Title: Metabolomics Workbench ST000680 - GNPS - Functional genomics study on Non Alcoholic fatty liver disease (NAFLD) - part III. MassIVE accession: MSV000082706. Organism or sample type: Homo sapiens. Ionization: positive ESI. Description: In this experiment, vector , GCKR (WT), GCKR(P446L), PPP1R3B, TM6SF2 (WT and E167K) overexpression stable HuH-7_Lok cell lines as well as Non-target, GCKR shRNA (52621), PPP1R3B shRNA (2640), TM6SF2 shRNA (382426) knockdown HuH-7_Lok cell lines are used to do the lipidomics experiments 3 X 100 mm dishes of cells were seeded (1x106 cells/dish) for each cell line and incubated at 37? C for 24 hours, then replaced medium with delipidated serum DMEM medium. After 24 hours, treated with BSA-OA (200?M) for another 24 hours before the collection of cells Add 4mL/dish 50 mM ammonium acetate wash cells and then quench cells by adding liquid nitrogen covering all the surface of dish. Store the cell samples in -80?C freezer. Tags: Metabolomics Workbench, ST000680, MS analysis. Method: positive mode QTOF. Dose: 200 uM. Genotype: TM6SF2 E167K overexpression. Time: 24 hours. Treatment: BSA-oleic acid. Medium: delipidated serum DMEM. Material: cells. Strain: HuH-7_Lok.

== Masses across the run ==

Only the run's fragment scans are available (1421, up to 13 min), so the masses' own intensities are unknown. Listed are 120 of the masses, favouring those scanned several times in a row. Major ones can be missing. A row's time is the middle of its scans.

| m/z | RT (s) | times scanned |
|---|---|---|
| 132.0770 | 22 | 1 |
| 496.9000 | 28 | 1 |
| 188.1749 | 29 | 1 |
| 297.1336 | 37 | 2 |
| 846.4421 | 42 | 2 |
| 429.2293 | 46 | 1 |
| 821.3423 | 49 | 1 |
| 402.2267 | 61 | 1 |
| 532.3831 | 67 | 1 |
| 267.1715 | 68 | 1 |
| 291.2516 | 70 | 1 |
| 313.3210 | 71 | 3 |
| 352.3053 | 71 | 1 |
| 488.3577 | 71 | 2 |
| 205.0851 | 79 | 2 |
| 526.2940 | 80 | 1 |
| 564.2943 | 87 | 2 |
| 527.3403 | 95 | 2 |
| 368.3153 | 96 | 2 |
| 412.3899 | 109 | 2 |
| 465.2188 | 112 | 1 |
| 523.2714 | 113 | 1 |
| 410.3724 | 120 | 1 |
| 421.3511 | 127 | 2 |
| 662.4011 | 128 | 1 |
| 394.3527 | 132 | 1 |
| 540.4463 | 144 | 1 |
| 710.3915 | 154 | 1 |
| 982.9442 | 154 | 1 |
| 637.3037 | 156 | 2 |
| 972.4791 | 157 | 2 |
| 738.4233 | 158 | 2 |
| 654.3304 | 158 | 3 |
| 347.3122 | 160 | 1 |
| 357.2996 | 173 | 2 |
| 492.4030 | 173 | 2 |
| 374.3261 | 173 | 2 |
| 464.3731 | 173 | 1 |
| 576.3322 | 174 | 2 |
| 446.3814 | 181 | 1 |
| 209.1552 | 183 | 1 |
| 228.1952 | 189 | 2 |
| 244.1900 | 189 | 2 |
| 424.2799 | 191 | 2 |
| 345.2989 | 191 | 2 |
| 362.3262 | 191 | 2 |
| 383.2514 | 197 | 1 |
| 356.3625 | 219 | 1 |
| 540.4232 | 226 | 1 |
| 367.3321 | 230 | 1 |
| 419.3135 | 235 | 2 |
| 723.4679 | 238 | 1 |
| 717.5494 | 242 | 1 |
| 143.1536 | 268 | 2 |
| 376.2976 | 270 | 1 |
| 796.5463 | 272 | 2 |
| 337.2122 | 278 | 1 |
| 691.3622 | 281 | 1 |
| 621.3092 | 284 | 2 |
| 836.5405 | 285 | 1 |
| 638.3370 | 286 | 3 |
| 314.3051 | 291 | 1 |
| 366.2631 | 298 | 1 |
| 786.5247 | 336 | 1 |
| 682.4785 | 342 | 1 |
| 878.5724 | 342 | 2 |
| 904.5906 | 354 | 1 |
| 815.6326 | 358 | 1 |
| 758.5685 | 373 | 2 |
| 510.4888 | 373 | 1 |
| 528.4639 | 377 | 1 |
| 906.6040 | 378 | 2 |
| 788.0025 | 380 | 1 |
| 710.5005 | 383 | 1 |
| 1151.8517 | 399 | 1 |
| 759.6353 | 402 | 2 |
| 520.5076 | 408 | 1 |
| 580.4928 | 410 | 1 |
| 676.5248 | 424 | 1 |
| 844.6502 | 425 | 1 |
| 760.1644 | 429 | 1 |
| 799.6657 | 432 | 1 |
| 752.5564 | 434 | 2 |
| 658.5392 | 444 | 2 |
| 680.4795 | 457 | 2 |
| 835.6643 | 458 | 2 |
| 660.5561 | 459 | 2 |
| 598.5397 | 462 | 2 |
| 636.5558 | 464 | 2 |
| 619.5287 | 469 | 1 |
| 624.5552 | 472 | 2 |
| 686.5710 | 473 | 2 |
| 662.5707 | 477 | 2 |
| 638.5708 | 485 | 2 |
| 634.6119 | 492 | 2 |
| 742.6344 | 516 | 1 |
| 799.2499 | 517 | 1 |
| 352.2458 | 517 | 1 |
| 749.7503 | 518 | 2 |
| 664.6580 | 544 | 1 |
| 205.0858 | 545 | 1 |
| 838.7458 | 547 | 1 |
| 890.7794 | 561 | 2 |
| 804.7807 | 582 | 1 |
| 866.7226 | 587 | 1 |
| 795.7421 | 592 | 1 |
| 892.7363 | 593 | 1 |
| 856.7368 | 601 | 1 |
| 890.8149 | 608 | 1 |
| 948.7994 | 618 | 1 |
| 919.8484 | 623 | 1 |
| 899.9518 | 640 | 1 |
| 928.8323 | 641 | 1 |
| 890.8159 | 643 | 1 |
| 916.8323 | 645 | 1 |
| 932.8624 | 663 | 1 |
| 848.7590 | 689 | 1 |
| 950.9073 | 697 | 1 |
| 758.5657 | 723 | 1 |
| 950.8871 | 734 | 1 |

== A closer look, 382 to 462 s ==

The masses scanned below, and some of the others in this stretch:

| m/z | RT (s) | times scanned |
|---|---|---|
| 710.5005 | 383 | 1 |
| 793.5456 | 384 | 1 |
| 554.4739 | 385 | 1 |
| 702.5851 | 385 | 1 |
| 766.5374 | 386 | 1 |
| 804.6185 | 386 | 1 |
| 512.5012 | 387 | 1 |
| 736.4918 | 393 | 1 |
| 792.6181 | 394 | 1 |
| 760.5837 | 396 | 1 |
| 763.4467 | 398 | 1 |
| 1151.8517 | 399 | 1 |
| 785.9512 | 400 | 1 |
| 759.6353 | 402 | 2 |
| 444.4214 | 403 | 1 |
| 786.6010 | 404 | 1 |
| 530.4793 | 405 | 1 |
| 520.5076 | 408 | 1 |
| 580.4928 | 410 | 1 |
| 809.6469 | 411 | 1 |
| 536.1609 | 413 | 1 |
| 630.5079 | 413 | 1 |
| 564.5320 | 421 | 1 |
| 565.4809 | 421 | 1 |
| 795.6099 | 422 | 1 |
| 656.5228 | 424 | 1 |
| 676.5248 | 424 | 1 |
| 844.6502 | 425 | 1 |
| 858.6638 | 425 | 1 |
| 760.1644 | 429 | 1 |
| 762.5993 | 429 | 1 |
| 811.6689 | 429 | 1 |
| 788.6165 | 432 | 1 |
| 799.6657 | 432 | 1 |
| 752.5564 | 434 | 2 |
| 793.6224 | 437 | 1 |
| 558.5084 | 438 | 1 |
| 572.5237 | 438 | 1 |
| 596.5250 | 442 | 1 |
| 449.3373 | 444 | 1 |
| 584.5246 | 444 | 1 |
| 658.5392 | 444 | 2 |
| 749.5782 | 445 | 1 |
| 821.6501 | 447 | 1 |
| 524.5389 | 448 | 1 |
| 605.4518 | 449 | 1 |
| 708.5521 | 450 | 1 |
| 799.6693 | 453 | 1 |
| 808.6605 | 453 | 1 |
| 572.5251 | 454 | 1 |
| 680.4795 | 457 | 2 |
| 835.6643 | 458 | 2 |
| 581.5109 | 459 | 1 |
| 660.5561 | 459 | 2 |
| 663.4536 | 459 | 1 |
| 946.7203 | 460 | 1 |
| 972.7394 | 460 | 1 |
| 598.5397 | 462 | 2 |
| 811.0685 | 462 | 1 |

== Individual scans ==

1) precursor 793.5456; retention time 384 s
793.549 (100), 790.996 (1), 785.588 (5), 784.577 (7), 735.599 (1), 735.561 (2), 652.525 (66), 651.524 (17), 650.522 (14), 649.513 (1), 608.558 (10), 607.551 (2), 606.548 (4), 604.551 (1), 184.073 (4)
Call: Tentative composition C44H78N2O8P+.

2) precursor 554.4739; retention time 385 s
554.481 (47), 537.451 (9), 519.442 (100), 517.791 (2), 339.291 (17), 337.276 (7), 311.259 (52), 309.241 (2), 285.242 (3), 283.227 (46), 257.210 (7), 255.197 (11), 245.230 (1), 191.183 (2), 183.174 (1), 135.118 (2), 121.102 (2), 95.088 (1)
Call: diacylglycerol; DG 14:1_16:1; C33H60O5; [M+NH4]+.
Peak assignments: 554.481 C33H64NO5+ (precursor); 537.451 C33H61O5+ (NH3 lost); 519.442 C33H59O4+ (H2O + NH3 lost); 339.291 C21H39O3+; 311.259 C19H35O3+; 283.227 C17H31O3+; 257.210 C15H29O3+; 255.197 C18H25N+•

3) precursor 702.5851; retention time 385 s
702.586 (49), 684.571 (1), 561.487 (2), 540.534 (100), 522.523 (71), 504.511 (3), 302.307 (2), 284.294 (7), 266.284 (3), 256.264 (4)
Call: [M+H]+ of C40H79NO8. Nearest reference: HexCer 34:0;O2; the fit is partial. Sum composition; the individual chains are not resolved.
Peak assignments: 702.586 C40H80NO8+ (precursor); 540.534 C34H70NO3+; 522.523 C34H68NO2+; 504.511 C34H66NO+; 284.294 C18H38NO+; 266.284 C18H36N+; 256.264 C16H34NO+

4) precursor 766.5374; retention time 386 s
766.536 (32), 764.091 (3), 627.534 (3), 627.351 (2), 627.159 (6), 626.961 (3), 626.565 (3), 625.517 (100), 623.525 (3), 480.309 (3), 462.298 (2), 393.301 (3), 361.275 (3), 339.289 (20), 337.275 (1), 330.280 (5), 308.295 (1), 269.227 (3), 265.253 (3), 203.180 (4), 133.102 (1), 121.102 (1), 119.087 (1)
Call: [M+H]+ of PE 38:5, C43H76NO8P (rule-based lipid annotation). Sum composition; the individual chains are not resolved.
Peak assignments: 766.536 C43H77NO8P+ (precursor); 339.289 C21H39O3+; 330.280 C22H36NO+

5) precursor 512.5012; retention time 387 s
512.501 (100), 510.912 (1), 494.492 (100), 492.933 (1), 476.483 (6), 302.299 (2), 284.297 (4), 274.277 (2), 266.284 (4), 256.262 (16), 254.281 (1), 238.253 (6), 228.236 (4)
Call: Lipid Cer 32:0;O2 (C32H65NO3, [M+H]+); chains and positions are not fixed. Estimated probability 0.97.
Peak assignments: 512.501 C32H66NO3+ (precursor); 494.492 C32H64NO2+ (H2O lost); 476.483 C32H62NO+ (2 H2O lost); 266.284 C18H36N+; 238.253 C16H32N+

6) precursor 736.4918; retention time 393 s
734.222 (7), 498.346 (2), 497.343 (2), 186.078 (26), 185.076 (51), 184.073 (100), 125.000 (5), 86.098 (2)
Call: The ion is best explained as C41H71NO8P+.
Peak assignments: 184.073 C5H15NO4P+; 125.000 C2H6O4P+

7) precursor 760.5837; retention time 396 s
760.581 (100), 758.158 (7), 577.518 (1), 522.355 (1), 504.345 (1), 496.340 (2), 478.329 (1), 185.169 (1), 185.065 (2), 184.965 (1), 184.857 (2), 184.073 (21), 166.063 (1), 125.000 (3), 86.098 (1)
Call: PC 34:1, C42H82NO8P, [M+H]+; phosphatidylcholine by its class-specific fragments.
Peak assignments: 760.581 C42H83NO8P+ (precursor); 577.518 C37H69O4+; 522.355 C26H53NO7P+; 504.345 C26H51NO6P+; 496.340 C24H51NO7P+; 184.073 C5H15NO4P+; 125.000 C2H6O4P+

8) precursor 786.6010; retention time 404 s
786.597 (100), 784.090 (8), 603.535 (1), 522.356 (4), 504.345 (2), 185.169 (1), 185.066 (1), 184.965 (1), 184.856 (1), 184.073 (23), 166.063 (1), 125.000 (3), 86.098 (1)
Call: phosphatidylcholine; PC 36:2; C44H84NO8P; [M+H]+.
Peak assignments: 786.597 C44H85NO8P+ (precursor); 603.535 C39H71O4+; 522.356 C26H53NO7P+; 504.345 C26H51NO6P+; 184.073 C5H15NO4P+; 125.000 C2H6O4P+

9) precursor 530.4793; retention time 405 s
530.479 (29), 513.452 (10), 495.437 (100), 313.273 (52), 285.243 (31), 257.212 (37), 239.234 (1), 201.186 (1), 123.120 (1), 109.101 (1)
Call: Lipid: DG 28:0 (C31H60O5, [M+NH4]+). Sum composition; the individual chains are not resolved.
Peak assignments: 530.479 C31H64NO5+ (precursor); 513.452 C31H61O5+ (NH3 lost); 495.437 C31H59O4+ (H2O + NH3 lost); 313.273 C19H37O3+; 285.243 C17H33O3+; 257.212 C15H29O3+

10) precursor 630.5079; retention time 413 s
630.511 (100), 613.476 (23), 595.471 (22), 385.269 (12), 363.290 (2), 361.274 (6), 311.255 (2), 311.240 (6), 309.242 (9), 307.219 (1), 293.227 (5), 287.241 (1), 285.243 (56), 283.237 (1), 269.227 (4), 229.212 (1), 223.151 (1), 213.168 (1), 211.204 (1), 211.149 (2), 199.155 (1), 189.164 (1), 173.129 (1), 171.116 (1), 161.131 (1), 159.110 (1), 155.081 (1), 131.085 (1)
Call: Tentative composition C39H68NO5+.
Peak assignments: 630.511 C39H68NO5+ (precursor); 595.471 C39H63O4+ (H2O + NH3 lost); 361.274 C23H37O3+; 309.242 C19H33O3+; 293.227 C22H29+; 285.243 C17H33O3+; 269.227 C20H29+

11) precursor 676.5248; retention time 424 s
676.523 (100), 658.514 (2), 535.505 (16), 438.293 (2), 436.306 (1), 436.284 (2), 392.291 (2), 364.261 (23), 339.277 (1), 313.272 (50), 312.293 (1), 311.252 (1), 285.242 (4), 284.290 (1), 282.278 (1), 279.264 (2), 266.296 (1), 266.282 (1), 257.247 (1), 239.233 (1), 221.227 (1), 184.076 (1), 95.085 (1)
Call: C37H74NO7P, [M+H]+: PE O-32:1 or an isomer (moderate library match).
Peak assignments: 676.523 C37H75NO7P+ (precursor); 392.291 C20H43NO4P+; 364.261 C18H39NO4P+; 313.272 C19H37O3+; 285.242 C17H33O3+; 257.247 C16H33O2+; 95.085 C7H11+

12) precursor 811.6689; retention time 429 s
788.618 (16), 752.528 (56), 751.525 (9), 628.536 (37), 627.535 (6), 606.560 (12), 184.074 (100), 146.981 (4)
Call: Lipid SM 42:3;O2 (C47H91N2O6P, [M+H]+); chains and positions are not fixed. Estimated probability 0.94.
Peak assignments: 606.560 C35H77NO4P+; 184.074 C5H15NO4P+

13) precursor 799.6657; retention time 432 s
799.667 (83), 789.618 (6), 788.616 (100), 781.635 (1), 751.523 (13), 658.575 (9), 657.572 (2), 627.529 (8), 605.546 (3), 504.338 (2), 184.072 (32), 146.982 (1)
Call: The ion is C46H92N2O6P+.

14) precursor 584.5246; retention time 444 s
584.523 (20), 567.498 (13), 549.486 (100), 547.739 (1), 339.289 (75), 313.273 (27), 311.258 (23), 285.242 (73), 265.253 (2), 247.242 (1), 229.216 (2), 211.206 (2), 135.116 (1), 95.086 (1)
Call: Lipid: DG 32:1 (C35H66O5, [M+NH4]+).
Peak assignments: 584.523 C35H70NO5+ (precursor); 567.498 C35H67O5+ (NH3 lost); 549.486 C35H65O4+ (H2O + NH3 lost); 339.289 C21H39O3+; 313.273 C19H37O3+; 311.258 C19H35O3+; 285.242 C17H33O3+

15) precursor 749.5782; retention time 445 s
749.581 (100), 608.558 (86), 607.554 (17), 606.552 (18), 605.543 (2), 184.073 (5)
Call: Losses from the precursor: C2H8NO4P to 608.558. Candidate ion formulas, none certain: C40H82N2O8P+, score 0.24.

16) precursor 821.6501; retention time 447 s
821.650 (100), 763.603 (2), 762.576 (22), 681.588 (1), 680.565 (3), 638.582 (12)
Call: C46H91N2NaO6P+; most likely C46H91N2O6P as [M+Na]+. No structure assigned. Estimated probability 0.98.
Peak assignments: 821.650 C46H91N2NaO6P+ (precursor); 762.576 C43H82NNaO6P+ (C3H9N lost)

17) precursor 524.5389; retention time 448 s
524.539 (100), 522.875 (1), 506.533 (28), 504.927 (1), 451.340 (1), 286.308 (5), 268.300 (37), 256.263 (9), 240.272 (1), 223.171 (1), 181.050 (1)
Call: C34H70NO2+; most likely C34H69NO2 as [M+H]+. No structure assigned. Estimated probability 0.99.
Peak assignments: 524.539 C34H70NO2+ (precursor); 506.533 C34H68NO+ (H2O lost); 268.300 C18H38N+; 256.263 C16H34NO+

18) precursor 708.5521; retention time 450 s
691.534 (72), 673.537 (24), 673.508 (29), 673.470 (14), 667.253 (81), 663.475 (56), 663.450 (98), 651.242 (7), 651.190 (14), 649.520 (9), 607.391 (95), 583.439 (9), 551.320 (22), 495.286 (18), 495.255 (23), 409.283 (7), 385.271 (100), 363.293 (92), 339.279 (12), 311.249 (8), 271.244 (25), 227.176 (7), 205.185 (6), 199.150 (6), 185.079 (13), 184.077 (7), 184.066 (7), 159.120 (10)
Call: Tentative composition C45H74NO5+.

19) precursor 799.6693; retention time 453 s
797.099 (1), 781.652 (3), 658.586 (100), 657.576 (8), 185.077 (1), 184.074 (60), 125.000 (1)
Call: sphingomyelin; SM 41:2;O2; C46H91N2O6P; [M+H]+.
Peak assignments: 184.074 C5H15NO4P+

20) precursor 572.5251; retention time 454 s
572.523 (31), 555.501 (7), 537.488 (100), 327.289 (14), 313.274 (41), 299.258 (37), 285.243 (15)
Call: [M+NH4]+ of DG 31:0, C34H66O5 (rule-based lipid annotation).
Peak assignments: 572.523 C34H70NO5+ (precursor); 555.501 C34H67O5+ (NH3 lost); 537.488 C34H65O4+ (H2O + NH3 lost); 327.289 C20H39O3+; 313.274 C19H37O3+; 299.258 C18H35O3+; 285.243 C17H33O3+

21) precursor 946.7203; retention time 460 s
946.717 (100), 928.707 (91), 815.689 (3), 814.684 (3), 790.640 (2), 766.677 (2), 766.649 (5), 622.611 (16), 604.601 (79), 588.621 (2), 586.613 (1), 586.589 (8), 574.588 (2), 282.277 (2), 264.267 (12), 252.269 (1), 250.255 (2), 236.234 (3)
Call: C52H100NO13+; most likely C52H99NO13 as [M+H]+. No structure assigned. Estimated probability 1.00.
Peak assignments: 946.717 C52H100NO13+ (precursor); 928.707 C52H98NO12+ (H2O lost); 622.611 C40H80NO3+; 604.601 C40H78NO2+; 586.589 C40H76NO+

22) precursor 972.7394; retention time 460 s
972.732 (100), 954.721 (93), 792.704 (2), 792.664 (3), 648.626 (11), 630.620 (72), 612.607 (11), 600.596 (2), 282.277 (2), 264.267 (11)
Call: Lipid Hex2Cer 18:1;O2/24:1 (C54H101NO13, [M+H]+), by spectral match.
Peak assignments: 972.732 C54H102NO13+ (precursor); 954.721 C54H100NO12+ (H2O lost); 630.620 C42H80NO2+; 612.607 C42H78NO+; 600.596 C37H78NO4+; 264.267 C18H34N+

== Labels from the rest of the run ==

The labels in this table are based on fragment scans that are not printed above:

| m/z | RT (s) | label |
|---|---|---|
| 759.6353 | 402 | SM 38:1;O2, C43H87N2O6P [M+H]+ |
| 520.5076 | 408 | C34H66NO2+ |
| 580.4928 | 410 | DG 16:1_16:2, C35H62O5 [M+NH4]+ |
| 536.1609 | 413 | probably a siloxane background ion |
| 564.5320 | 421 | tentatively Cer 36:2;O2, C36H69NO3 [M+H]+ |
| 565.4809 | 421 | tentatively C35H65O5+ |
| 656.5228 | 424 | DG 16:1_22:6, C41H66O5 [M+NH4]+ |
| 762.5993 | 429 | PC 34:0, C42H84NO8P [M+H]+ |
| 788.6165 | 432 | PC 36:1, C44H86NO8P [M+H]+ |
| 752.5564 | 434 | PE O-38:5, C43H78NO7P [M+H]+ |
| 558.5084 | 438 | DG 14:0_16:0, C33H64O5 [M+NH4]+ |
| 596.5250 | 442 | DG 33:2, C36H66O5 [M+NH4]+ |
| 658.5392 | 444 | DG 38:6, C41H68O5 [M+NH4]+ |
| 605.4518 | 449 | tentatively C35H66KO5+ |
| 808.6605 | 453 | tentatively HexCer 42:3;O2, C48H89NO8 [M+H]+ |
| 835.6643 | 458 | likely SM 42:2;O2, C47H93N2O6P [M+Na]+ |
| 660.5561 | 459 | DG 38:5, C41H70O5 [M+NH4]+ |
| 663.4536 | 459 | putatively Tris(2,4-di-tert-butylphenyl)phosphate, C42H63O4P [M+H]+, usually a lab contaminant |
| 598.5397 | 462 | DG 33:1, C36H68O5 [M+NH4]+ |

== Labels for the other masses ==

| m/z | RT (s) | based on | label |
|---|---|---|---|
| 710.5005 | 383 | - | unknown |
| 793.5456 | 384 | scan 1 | tentatively C44H78N2O8P+ |
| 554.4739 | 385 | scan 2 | DG 14:1_16:1, C33H60O5 [M+NH4]+ |
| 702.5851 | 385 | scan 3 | tentatively HexCer 34:0;O2 or an isomer, C40H79NO8 [M+H]+ |
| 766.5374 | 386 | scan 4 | PE 38:5, C43H76NO8P [M+H]+ |
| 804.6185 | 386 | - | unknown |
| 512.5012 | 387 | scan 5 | Cer 32:0;O2, C32H65NO3 [M+H]+ |
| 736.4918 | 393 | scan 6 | C41H71NO8P+ |
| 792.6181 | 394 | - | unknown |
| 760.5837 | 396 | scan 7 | PC 34:1, C42H82NO8P [M+H]+ |
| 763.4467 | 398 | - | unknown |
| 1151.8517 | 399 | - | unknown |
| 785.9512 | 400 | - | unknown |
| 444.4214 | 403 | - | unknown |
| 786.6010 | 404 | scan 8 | PC 36:2, C44H84NO8P [M+H]+ |
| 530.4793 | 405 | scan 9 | DG 28:0, C31H60O5 [M+NH4]+ |
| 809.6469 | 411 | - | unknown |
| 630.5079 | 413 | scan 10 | tentatively C39H68NO5+ |
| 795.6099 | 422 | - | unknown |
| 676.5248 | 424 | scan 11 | tentatively PE O-32:1 or an isomer, C37H74NO7P [M+H]+ |
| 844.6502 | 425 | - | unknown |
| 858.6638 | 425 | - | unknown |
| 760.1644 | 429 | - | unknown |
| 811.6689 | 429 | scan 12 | SM 42:3;O2, C47H91N2O6P [M+H]+ |
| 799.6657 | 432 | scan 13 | probably C46H92N2O6P+ |
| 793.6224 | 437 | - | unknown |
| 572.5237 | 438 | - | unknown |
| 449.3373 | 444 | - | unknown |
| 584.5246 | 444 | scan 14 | DG 32:1, C35H66O5 [M+NH4]+ |
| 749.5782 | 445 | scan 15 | unknown |
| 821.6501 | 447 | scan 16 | probably C46H91N2O6P [M+Na]+ |
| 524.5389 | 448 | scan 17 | probably C34H69NO2 [M+H]+ |
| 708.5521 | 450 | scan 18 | tentatively C45H74NO5+ |
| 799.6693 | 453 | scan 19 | SM 41:2;O2, C46H91N2O6P [M+H]+ |
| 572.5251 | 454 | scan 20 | DG 31:0, C34H66O5 [M+NH4]+ |
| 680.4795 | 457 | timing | probably [M+NH4]+ of the molecule that gives 663.4536 (putatively Tris(2,4-di-tert-butylphenyl)phosphate), usually a lab contaminant |
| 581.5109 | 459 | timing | probably [M+H]+ of the molecule that gives 598.5397 (DG 33:1) |
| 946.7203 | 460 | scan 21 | probably C52H99NO13 [M+H]+ |
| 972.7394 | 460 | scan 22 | putatively Hex2Cer 18:1;O2/24:1, C54H101NO13 [M+H]+ |
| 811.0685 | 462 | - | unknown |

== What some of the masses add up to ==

- At 459 s, 2 masses probably come from one molecule, putatively Tris(2,4-di-tert-butylphenyl)phosphate (C42H63O4P), usually a lab contaminant: 663.4536 [M+H]+ and 680.4795 [M+NH4]+.
- At 462 s, 2 masses probably come from one molecule, DG 33:1 (C36H68O5): 598.5397 [M+NH4]+ and 581.5109 [M+H]+.